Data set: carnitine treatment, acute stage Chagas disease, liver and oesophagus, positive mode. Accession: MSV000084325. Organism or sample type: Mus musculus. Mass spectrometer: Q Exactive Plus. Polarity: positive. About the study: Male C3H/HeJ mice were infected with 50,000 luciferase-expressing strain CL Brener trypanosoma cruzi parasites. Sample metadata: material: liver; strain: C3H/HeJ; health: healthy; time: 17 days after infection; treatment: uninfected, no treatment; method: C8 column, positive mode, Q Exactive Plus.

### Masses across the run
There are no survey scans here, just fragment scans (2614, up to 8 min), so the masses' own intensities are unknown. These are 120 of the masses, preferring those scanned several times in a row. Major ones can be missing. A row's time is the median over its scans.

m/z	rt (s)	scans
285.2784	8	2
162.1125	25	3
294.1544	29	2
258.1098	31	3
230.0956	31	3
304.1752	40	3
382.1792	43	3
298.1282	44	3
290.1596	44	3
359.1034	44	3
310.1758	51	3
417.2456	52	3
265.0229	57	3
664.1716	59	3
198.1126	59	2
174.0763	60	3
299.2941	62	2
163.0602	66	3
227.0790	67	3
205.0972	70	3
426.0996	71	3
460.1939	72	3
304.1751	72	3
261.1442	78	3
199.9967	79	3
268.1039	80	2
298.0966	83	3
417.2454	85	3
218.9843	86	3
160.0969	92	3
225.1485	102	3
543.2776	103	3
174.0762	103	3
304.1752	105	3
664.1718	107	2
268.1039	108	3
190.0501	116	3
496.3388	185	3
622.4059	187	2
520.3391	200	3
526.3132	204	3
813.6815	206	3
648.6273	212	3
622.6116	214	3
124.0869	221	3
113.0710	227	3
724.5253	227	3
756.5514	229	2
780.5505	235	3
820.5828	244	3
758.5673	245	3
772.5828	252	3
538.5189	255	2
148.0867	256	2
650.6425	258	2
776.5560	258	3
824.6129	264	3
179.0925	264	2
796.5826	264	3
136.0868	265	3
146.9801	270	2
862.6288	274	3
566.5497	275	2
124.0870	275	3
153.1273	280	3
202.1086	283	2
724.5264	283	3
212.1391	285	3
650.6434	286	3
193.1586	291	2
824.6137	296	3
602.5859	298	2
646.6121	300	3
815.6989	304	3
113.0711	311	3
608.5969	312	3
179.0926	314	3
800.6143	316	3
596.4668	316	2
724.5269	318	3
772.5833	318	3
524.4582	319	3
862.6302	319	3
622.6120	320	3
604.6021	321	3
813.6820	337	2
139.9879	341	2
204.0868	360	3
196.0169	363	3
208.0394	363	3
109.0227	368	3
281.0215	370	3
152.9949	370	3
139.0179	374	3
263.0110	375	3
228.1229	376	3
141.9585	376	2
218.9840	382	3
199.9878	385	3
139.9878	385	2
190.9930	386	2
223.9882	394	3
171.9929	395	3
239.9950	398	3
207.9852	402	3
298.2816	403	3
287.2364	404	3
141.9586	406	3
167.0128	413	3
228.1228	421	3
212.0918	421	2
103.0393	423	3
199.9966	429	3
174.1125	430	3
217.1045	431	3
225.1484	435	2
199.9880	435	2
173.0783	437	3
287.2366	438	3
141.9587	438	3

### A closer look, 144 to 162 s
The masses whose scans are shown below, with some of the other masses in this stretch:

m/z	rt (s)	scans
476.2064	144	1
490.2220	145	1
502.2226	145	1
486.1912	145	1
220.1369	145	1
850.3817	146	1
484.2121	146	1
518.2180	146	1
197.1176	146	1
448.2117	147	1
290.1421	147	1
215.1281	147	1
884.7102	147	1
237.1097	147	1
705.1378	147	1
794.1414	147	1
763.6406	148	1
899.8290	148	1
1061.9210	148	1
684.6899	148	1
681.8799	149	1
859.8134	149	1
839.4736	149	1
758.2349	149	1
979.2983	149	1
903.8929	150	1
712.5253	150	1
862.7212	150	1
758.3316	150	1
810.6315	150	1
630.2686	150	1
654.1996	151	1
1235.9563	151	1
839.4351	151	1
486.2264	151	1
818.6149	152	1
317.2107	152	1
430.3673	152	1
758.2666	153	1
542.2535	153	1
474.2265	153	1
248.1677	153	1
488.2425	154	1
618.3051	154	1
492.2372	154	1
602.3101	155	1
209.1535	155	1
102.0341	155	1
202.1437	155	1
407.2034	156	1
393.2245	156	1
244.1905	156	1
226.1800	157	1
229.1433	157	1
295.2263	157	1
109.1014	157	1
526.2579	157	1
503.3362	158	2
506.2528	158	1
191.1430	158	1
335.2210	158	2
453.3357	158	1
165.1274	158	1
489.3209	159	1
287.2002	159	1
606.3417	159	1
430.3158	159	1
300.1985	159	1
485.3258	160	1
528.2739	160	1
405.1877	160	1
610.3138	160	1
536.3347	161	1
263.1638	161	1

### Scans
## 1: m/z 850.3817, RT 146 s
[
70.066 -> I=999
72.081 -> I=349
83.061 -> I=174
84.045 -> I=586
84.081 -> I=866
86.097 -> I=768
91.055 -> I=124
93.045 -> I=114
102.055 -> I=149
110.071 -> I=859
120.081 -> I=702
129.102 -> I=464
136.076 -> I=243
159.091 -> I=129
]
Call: By mass alone: 159.091 C10H11N2+, 120.081 C8H10N+, 102.055 C4H8NO2+, 93.045 C5H5N2+, 91.055 C7H7+, 86.097 C5H12N+, 84.081 C5H10N+, 84.045 C4H6NO+, 83.061 C4H7N2+, 72.081 C4H10N+, 70.066 C4H8N+. Formula: undetermined. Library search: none.

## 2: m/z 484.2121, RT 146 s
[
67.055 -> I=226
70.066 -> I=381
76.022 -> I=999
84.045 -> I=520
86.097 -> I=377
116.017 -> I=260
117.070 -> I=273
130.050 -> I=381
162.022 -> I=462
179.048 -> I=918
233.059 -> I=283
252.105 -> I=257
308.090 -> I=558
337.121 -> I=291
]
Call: [M+H]+ of C22H33N3O7S. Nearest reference: *NC(CCC(=O)NC(CS)C(=O)NCC(=O)O)C(=O)O with * = one 12:3 acyl chain; the fit is partial.
Peak formulas, by exact mass: 308.090 = C10H18N3O6S+ | 162.022 = C5H8NO3S+ | 130.050 = C5H8NO3+ | 117.070 = C9H9+ | 116.017 = C4H6NOS+ | 86.097 = C5H12N+ | 84.045 = C4H6NO+ | 76.022 = C2H6NS+ | 70.066 = C4H8N+ | 67.055 = C5H7+

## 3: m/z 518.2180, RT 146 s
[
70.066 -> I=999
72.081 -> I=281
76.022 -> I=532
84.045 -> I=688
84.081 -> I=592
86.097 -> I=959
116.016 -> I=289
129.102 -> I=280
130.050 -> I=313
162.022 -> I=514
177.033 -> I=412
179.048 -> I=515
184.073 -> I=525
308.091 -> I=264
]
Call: By mass alone: 130.050 C5H8NO3+, 86.097 C5H12N+, 84.081 C5H10N+, 84.045 C4H6NO+, 72.081 C4H10N+, 70.066 C4H8N+. Formula: undetermined. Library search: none.

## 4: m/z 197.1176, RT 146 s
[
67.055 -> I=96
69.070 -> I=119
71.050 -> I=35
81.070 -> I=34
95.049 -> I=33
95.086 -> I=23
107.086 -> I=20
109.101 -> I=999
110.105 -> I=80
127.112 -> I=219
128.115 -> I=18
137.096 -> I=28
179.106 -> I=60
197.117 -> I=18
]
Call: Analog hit: FA 9:2 | [M+H]+ | delta +42.0106 | +C2H2O. So [M+H]+ of C11H16O3. Treat the relationship as a lead only.
Peak formulas, by exact mass: 197.117 = C11H17O3+ precursor | 179.106 = C11H15O2+ | 137.096 = C9H13O+ | 109.101 = C8H13+ | 107.086 = C8H11+ | 95.086 = C7H11+ | 95.049 = C6H7O+ | 81.070 = C6H9+ | 71.050 = C4H7O+ | 69.070 = C5H9+ | 67.055 = C5H7+

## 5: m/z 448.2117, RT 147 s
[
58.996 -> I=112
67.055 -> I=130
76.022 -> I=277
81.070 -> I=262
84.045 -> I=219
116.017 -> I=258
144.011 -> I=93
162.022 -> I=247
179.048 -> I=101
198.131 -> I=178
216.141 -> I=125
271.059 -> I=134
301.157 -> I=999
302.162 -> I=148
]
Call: C19H34N3O7S+; most likely C19H33N3O7S as [M+H]+. No structure assigned. Confidence 0.90. Class: Carboxylic acids and derivatives.
Candidates for C19H33N3O7S [M+H]+, with the chance of each: CCCCCCC(CC=O)SCC(NC(=O)CCC(N)C(=O)O)C(=O)NCC(=O)O: 42% | CCCCCCCC(C=O)SCC(NC(=O)CCC(N)C(=O)O)C(=O)NCC(=O)O (in silico): 4% | other: 54%
Peak formulas, by exact mass: 301.157 = C14H25N2O3S+ | 271.059 = C7H15N2O7S+ | 216.141 = C11H22NOS+ | 198.131 = C11H20NS+ | 179.048 = C5H11N2O3S+ | 162.022 = C5H8NO3S+ | 144.011 = C5H6NO2S+ | 116.017 = C4H6NOS+ | 84.045 = C4H6NO+ | 81.070 = C6H9+ | 76.022 = C2H6NS+ | 67.055 = C5H7+ | 58.996 = C2H3S+

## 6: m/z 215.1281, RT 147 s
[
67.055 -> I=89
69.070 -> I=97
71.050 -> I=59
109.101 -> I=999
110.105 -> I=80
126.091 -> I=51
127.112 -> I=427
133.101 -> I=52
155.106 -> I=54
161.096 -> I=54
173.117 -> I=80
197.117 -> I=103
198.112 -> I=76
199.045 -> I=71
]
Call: C11H19O4+; most likely C11H18O4 as [M+H]+. No structure assigned. Confidence 0.95.
Peak formulas, by exact mass: 197.117 = C11H17O3+ | 173.117 = C9H17O3+ | 161.096 = C11H13O+ | 155.106 = C9H15O2+ | 133.101 = C10H13+ | 127.112 = C8H15O+ | 109.101 = C8H13+ | 71.050 = C4H7O+ | 69.070 = C5H9+ | 67.055 = C5H7+

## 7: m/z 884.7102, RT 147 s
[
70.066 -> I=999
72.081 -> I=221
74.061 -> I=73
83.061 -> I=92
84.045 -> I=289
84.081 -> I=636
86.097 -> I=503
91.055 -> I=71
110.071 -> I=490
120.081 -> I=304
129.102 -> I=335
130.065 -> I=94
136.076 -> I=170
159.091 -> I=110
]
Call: By mass alone: 159.091 C10H11N2+, 130.065 C9H8N+, 120.081 C8H10N+, 91.055 C7H7+, 86.097 C5H12N+, 84.081 C5H10N+, 84.045 C4H6NO+, 83.061 C4H7N2+, 74.061 C3H8NO+, 72.081 C4H10N+, 70.066 C4H8N+. Formula: undetermined. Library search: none.

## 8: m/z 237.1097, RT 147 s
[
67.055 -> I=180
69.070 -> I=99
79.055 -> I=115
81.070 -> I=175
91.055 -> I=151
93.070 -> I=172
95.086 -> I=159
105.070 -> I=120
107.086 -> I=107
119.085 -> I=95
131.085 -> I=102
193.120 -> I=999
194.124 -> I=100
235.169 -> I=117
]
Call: Elutes with scan 6, and the two masses fit one molecule, C11H18O4, as [M+H]+ there and [M+Na]+ here. So this ion is probably C11H18NaO4+.
Peak formulas, by exact mass: 193.120 = C10H18NaO2+ | 131.085 = C10H11+ | 119.085 = C9H11+ | 107.086 = C8H11+ | 105.070 = C8H9+ | 95.086 = C7H11+ | 93.070 = C7H9+ | 91.055 = C7H7+ | 81.070 = C6H9+ | 79.055 = C6H7+ | 69.070 = C5H9+ | 67.055 = C5H7+

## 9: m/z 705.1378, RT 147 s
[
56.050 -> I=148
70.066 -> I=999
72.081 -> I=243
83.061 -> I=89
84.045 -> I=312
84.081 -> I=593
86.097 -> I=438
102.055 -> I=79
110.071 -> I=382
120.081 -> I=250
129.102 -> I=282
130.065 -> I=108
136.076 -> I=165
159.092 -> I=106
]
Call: By mass alone: 159.092 C10H11N2+, 130.065 C9H8N+, 120.081 C8H10N+, 102.055 C4H8NO2+, 86.097 C5H12N+, 84.081 C5H10N+, 84.045 C4H6NO+, 83.061 C4H7N2+, 72.081 C4H10N+, 70.066 C4H8N+, 56.050 C3H6N+. Formula: undetermined. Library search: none.

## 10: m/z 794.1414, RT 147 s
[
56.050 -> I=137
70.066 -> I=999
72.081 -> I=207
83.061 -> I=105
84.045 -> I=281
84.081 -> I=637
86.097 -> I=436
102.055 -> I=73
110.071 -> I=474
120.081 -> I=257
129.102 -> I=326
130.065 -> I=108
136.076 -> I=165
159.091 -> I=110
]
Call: By mass alone: 159.091 C10H11N2+, 130.065 C9H8N+, 120.081 C8H10N+, 102.055 C4H8NO2+, 86.097 C5H12N+, 84.081 C5H10N+, 84.045 C4H6NO+, 83.061 C4H7N2+, 72.081 C4H10N+, 70.066 C4H8N+, 56.050 C3H6N+. Formula: undetermined. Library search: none.

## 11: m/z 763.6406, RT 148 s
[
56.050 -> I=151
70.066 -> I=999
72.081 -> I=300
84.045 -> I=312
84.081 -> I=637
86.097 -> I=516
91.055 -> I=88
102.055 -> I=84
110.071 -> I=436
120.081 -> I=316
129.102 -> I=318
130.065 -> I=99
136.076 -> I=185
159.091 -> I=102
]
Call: By mass alone: 159.091 C10H11N2+, 130.065 C9H8N+, 120.081 C8H10N+, 102.055 C4H8NO2+, 91.055 C7H7+, 86.097 C5H12N+, 84.081 C5H10N+, 84.045 C4H6NO+, 72.081 C4H10N+, 70.066 C4H8N+, 56.050 C3H6N+. Formula: undetermined. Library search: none.

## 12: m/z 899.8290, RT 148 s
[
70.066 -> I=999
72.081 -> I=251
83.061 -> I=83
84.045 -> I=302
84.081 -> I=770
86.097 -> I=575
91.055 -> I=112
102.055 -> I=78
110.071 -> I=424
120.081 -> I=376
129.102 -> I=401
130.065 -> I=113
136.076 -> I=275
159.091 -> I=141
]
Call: By mass alone: 159.091 C10H11N2+, 130.065 C9H8N+, 120.081 C8H10N+, 102.055 C4H8NO2+, 91.055 C7H7+, 86.097 C5H12N+, 84.081 C5H10N+, 84.045 C4H6NO+, 83.061 C4H7N2+, 72.081 C4H10N+, 70.066 C4H8N+. Formula: undetermined. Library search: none.

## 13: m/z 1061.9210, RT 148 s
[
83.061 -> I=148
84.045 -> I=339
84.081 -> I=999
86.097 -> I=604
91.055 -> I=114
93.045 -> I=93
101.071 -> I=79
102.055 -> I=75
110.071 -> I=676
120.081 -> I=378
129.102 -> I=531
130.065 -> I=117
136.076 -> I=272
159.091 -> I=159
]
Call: By mass alone: 159.091 C10H11N2+, 130.065 C9H8N+, 120.081 C8H10N+, 102.055 C4H8NO2+, 101.071 C4H9N2O+, 93.045 C5H5N2+, 91.055 C7H7+, 86.097 C5H12N+, 84.081 C5H10N+, 84.045 C4H6NO+, 83.061 C4H7N2+. Formula: undetermined. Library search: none.

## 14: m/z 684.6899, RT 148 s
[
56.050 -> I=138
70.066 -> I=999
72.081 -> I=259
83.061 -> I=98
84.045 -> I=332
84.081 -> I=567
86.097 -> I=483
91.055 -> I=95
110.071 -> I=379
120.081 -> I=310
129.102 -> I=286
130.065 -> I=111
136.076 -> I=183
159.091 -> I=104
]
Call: By mass alone: 159.091 C10H11N2+, 130.065 C9H8N+, 120.081 C8H10N+, 91.055 C7H7+, 86.097 C5H12N+, 84.081 C5H10N+, 84.045 C4H6NO+, 83.061 C4H7N2+, 72.081 C4H10N+, 70.066 C4H8N+, 56.050 C3H6N+. Formula: undetermined. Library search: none.

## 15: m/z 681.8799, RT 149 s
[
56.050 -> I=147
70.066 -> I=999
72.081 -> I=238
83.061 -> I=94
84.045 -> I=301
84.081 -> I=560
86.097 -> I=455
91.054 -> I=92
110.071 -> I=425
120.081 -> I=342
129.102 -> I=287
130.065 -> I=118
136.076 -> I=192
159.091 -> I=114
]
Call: By mass alone: 159.091 C10H11N2+, 130.065 C9H8N+, 120.081 C8H10N+, 91.054 C7H7+, 86.097 C5H12N+, 84.081 C5H10N+, 84.045 C4H6NO+, 83.061 C4H7N2+, 72.081 C4H10N+, 70.066 C4H8N+, 56.050 C3H6N+. Formula: undetermined. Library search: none.

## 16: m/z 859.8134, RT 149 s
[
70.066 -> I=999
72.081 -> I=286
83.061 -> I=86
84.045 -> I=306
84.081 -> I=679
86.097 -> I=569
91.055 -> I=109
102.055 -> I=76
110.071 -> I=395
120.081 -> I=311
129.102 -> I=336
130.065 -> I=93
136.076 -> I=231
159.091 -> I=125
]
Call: By mass alone: 159.091 C10H11N2+, 130.065 C9H8N+, 120.081 C8H10N+, 102.055 C4H8NO2+, 91.055 C7H7+, 86.097 C5H12N+, 84.081 C5H10N+, 84.045 C4H6NO+, 83.061 C4H7N2+, 72.081 C4H10N+, 70.066 C4H8N+. Formula: undetermined. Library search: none.

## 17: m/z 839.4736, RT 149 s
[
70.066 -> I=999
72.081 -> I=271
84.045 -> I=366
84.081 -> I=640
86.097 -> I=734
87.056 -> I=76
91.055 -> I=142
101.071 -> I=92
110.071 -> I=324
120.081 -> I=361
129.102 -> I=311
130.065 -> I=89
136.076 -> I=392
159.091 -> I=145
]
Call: By mass alone: 159.091 C10H11N2+, 130.065 C9H8N+, 120.081 C8H10N+, 101.071 C4H9N2O+, 91.055 C7H7+, 87.056 C3H7N2O+, 86.097 C5H12N+, 84.081 C5H10N+, 84.045 C4H6NO+, 72.081 C4H10N+, 70.066 C4H8N+. Formula: undetermined. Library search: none.

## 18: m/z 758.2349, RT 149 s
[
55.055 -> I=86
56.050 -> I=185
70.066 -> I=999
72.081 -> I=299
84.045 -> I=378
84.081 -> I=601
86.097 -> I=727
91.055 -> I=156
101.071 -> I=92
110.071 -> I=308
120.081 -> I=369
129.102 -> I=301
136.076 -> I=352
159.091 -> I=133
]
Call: By mass alone: 159.091 C10H11N2+, 120.081 C8H10N+, 101.071 C4H9N2O+, 91.055 C7H7+, 86.097 C5H12N+, 84.081 C5H10N+, 84.045 C4H6NO+, 72.081 C4H10N+, 70.066 C4H8N+, 56.050 C3H6N+, 55.055 C4H7+. Formula: undetermined. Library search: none.

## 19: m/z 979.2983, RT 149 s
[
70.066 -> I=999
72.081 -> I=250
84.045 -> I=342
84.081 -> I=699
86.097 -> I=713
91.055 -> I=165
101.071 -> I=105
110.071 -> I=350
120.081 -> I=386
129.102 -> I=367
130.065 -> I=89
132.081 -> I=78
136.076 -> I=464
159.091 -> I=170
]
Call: By mass alone: 159.091 C10H11N2+, 132.081 C9H10N+, 130.065 C9H8N+, 120.081 C8H10N+, 101.071 C4H9N2O+, 91.055 C7H7+, 86.097 C5H12N+, 84.081 C5H10N+, 84.045 C4H6NO+, 72.081 C4H10N+, 70.066 C4H8N+. Formula: undetermined. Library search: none.

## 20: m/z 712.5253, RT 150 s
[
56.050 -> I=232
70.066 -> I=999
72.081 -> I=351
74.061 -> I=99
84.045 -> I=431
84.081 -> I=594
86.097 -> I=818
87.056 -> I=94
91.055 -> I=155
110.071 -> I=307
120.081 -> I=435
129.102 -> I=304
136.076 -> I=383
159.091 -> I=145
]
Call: By mass alone: 159.091 C10H11N2+, 120.081 C8H10N+, 91.055 C7H7+, 87.056 C3H7N2O+, 86.097 C5H12N+, 84.081 C5H10N+, 84.045 C4H6NO+, 74.061 C3H8NO+, 72.081 C4H10N+, 70.066 C4H8N+, 56.050 C3H6N+. Tentative formulas, best first: C42H70N3O6+ 0.08. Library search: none.

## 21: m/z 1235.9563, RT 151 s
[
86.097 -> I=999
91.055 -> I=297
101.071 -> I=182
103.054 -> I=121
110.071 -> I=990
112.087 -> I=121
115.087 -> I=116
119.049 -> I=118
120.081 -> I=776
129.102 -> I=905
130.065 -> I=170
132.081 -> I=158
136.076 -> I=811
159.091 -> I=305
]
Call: By mass alone: 159.091 C10H11N2+, 132.081 C9H10N+, 130.065 C9H8N+, 120.081 C8H10N+, 115.087 C5H11N2O+, 103.054 C8H7+, 101.071 C4H9N2O+, 91.055 C7H7+, 86.097 C5H12N+. Formula: undetermined. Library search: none.

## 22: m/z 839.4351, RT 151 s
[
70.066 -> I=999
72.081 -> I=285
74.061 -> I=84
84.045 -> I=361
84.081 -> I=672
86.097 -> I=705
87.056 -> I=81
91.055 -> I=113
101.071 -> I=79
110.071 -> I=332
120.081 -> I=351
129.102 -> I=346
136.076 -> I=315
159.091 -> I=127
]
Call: By mass alone: 159.091 C10H11N2+, 120.081 C8H10N+, 101.071 C4H9N2O+, 91.055 C7H7+, 87.056 C3H7N2O+, 86.097 C5H12N+, 84.081 C5H10N+, 84.045 C4H6NO+, 74.061 C3H8NO+, 72.081 C4H10N+, 70.066 C4H8N+. Formula: undetermined. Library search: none.

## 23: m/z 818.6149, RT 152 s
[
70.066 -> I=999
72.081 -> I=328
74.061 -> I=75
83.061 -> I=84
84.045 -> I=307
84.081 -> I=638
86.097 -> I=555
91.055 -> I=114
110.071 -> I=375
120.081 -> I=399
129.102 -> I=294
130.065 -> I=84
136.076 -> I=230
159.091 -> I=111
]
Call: By mass alone: 159.091 C10H11N2+, 130.065 C9H8N+, 120.081 C8H10N+, 91.055 C7H7+, 86.097 C5H12N+, 84.081 C5H10N+, 84.045 C4H6NO+, 83.061 C4H7N2+, 74.061 C3H8NO+, 72.081 C4H10N+, 70.066 C4H8N+. Formula: undetermined. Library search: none.

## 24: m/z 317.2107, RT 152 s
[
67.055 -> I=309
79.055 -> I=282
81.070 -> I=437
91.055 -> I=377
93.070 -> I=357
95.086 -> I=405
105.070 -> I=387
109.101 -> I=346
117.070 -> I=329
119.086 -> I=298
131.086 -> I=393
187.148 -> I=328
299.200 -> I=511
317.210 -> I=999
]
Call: The ion is C20H29O3+. Confidence 1.00.
Peak formulas, by exact mass: 317.210 = C20H29O3+ precursor | 299.200 = C20H27O2+ | 187.148 = C14H19+ | 131.086 = C10H11+ | 119.086 = C9H11+ | 117.070 = C9H9+ | 109.101 = C8H13+ | 105.070 = C8H9+ | 95.086 = C7H11+ | 93.070 = C7H9+ | 91.055 = C7H7+ | 81.070 = C6H9+ | 79.055 = C6H7+ | 67.055 = C5H7+

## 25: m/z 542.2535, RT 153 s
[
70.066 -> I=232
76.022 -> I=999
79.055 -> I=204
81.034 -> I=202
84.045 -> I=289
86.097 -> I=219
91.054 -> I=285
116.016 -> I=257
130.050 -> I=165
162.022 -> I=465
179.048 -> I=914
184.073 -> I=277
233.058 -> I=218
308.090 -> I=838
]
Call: C25H40N3O8S+; most likely C25H39N3O8S as [M+H]+. No structure assigned. Confidence 0.83. Class: Carboxylic acids and derivatives.
Peak formulas, by exact mass: 233.058 = C8H13N2O4S+ | 179.048 = C5H11N2O3S+ | 162.022 = C5H8NO3S+ | 130.050 = C5H8NO3+ | 116.016 = C4H6NOS+ | 91.054 = C7H7+ | 86.097 = C5H12N+ | 84.045 = C4H6NO+ | 81.034 = C5H5O+ | 79.055 = C6H7+ | 76.022 = C2H6NS+ | 70.066 = C4H8N+

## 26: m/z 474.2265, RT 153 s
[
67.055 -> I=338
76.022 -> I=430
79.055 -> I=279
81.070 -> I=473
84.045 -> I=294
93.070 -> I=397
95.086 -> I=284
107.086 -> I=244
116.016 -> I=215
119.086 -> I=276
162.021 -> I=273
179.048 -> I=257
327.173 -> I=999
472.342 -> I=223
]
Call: C21H36N3O7S+; most likely C21H35N3O7S as [M+H]+. No structure assigned. Confidence 0.80. Class: Carboxylic acids and derivatives.
Candidates for C21H35N3O7S [M+H]+, with the chance of each: CCCCCCC=CC(CC=O)SCC(NC(=O)CCC(N)C(=O)O)C(=O)NCC(=O)O (in silico): 6% | CCCCCCCCC=CC(=O)NC(CCC(=O)NC(CS)C(=O)NCC(=O)O)C(=O)O (in silico): 4% | CC(C)C1CCC(C)(C=O)CC1SCC(NC(=O)CCC(N)C(=O)O)C(=O)NCC(=O)O: 4% | other: 86%
Peak formulas, by exact mass: 179.048 = C5H11N2O3S+ | 119.086 = C9H11+ | 116.016 = C4H6NOS+ | 107.086 = C8H11+ | 95.086 = C7H11+ | 93.070 = C7H9+ | 84.045 = C4H6NO+ | 81.070 = C6H9+ | 79.055 = C6H7+ | 76.022 = C2H6NS+ | 67.055 = C5H7+

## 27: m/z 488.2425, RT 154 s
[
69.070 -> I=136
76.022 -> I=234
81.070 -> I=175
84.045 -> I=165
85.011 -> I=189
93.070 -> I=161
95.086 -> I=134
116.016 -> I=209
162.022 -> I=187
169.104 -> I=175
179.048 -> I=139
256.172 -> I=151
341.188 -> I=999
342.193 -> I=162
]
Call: By mass alone: 95.086 C7H11+, 93.070 C7H9+, 84.045 C4H6NO+, 81.070 C6H9+, 69.070 C5H9+. Formula: undetermined. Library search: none.

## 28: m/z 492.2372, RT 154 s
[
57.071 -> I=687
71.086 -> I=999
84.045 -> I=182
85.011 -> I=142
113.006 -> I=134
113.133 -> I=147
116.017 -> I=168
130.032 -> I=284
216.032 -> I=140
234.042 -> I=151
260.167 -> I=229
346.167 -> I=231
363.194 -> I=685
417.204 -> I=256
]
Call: C21H38N3O8S+; most likely C21H37N3O8S as [M+H]+. No structure assigned. Confidence 0.96. Class: Carboxylic acids and derivatives.
Candidates for C21H37N3O8S [M+H]+, with the chance of each: CCCCC(CC)COC(=O)CCSCC(NC(=O)CCC(N)C(=O)O)C(=O)NCC(=O)O (in silico): 13% | CCCCCCCCOC(=O)CCSCC(NC(=O)CCC(N)C(=O)O)C(=O)NCC(=O)O (in silico): 4% | other: 83%
Peak formulas, by exact mass: 417.204 = C19H33N2O6S+ | 363.194 = C16H31N2O5S+ | 260.167 = C13H26NO2S+ | 234.042 = C8H12NO5S+ | 130.032 = C5H8NOS+ | 116.017 = C4H6NOS+ | 113.133 = C8H17+ | 113.006 = C5H5OS+ | 85.011 = C4H5S+ | 84.045 = C4H6NO+ | 71.086 = C5H11+ | 57.071 = C4H9+

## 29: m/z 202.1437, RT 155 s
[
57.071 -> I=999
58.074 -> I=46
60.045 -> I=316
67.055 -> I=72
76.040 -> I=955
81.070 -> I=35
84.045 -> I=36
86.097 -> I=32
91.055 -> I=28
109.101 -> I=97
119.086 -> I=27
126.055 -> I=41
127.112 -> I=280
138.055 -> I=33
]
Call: C10H20NO3+; most likely C10H19NO3 as [M+H]+. No structure assigned. Confidence 0.98.
Peak formulas, by exact mass: 127.112 = C8H15O+ | 109.101 = C8H13+ | 76.040 = C2H6NO2+ | 67.055 = C5H7+ | 60.045 = C2H6NO+ | 57.071 = C4H9+

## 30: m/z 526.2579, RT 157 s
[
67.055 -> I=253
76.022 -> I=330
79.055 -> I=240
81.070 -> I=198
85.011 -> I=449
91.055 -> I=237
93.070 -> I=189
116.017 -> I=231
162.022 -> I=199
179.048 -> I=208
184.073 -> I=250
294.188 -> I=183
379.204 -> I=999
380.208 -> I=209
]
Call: By mass alone: 93.070 C7H9+, 91.055 C7H7+, 81.070 C6H9+, 79.055 C6H7+, 67.055 C5H7+. Formula: undetermined. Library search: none.

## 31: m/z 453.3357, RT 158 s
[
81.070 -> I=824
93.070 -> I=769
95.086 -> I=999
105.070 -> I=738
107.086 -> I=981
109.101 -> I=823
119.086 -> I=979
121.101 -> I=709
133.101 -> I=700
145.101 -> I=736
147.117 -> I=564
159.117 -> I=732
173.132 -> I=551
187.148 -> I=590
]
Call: By mass alone: 173.132 C13H17+, 159.117 C12H15+, 147.117 C11H15+, 145.101 C11H13+, 133.101 C10H13+, 121.101 C9H13+, 119.086 C9H11+, 109.101 C8H13+, 107.086 C8H11+, 105.070 C8H9+, 95.086 C7H11+, 93.070 C7H9+, 81.070 C6H9+. Formula: undetermined. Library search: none.

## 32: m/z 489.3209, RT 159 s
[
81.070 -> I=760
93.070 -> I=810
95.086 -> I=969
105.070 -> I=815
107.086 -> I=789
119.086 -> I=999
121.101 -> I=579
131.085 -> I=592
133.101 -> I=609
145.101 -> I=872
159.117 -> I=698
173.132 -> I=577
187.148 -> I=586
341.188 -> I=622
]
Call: The ion is best explained as C29H45O6+.
Peak formulas, by exact mass: 187.148 = C14H19+ | 173.132 = C13H17+ | 159.117 = C12H15+ | 145.101 = C11H13+ | 133.101 = C10H13+ | 131.085 = C10H11+ | 121.101 = C9H13+ | 119.086 = C9H11+ | 107.086 = C8H11+ | 105.070 = C8H9+ | 95.086 = C7H11+ | 93.070 = C7H9+ | 81.070 = C6H9+

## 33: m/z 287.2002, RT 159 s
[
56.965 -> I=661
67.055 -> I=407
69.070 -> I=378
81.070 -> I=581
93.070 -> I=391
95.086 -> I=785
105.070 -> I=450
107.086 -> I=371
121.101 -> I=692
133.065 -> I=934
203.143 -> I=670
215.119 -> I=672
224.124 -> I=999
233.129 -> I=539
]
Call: The ion is C19H27O2+. Confidence 0.99.
Peak formulas, by exact mass: 203.143 = C14H19O+ | 133.065 = C9H9O+ | 121.101 = C9H13+ | 107.086 = C8H11+ | 105.070 = C8H9+ | 95.086 = C7H11+ | 93.070 = C7H9+ | 81.070 = C6H9+ | 69.070 = C5H9+ | 67.055 = C5H7+

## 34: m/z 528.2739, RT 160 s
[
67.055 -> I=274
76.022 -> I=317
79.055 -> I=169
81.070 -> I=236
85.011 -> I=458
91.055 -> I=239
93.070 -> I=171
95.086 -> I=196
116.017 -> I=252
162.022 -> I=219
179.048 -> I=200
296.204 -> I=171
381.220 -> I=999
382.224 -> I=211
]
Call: By mass alone: 95.086 C7H11+, 93.070 C7H9+, 91.055 C7H7+, 81.070 C6H9+, 79.055 C6H7+, 67.055 C5H7+. Tentative formulas, best first: C23H47NO8PS+ 0.46. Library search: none.

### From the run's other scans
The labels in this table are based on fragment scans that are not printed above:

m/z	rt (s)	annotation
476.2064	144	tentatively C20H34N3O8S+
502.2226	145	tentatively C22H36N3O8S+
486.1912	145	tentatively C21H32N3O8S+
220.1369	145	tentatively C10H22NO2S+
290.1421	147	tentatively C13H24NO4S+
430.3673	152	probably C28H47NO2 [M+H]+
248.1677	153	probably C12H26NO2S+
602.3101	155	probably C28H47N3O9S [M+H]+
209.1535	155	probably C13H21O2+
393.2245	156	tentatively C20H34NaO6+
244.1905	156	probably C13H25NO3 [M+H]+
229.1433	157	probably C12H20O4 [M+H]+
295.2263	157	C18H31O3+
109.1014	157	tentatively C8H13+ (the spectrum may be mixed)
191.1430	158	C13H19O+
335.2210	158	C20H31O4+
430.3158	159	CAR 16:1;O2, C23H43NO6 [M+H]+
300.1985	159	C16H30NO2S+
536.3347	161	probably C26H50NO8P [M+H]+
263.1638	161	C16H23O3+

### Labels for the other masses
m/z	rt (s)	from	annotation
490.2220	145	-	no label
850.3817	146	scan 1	no label
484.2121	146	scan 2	probably C22H33N3O7S [M+H]+
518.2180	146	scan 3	no label
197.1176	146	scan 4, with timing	probably [M+H-H2O]+ of the molecule that gives 215.1281 (C11H18O4)
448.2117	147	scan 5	probably C19H33N3O7S [M+H]+
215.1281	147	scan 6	probably C11H18O4 [M+H]+
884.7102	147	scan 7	no label
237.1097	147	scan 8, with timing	probably [M+Na]+ of the molecule that gives 215.1281 (C11H18O4)
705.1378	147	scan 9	no label
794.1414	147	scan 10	no label
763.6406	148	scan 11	no label
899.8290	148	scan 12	no label
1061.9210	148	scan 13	no label
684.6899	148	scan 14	no label
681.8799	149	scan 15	no label
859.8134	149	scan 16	no label
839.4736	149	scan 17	no label
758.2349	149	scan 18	no label
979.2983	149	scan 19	no label
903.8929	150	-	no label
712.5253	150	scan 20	no label
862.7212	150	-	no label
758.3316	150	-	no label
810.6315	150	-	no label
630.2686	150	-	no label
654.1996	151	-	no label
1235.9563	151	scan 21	no label
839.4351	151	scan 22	no label
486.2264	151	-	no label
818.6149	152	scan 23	no label
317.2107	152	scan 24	C20H29O3+
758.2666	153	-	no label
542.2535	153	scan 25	probably C25H39N3O8S [M+H]+
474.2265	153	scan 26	probably C21H35N3O7S [M+H]+
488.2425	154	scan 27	no label
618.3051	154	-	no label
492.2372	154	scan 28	probably C21H37N3O8S [M+H]+
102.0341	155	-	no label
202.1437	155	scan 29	probably C10H19NO3 [M+H]+
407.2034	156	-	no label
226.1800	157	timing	probably [M+H-H2O]+ of the molecule that gives 244.1905 (C13H25NO3)
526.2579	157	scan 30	no label
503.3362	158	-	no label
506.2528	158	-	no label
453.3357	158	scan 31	no label
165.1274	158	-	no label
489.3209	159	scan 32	C29H45O6+
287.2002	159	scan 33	C19H27O2+
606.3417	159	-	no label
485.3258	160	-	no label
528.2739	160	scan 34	no label
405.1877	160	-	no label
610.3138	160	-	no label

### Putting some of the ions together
- At 147 s, 3 masses probably come from one molecule, C11H18O4: 215.1281 [M+H]+, 237.1097 [M+Na]+ and 197.1176 [M+H-H2O]+.
- At 156 s, 2 masses probably come from one molecule, C13H25NO3: 244.1905 [M+H]+ and 226.1800 [M+H-H2O]+.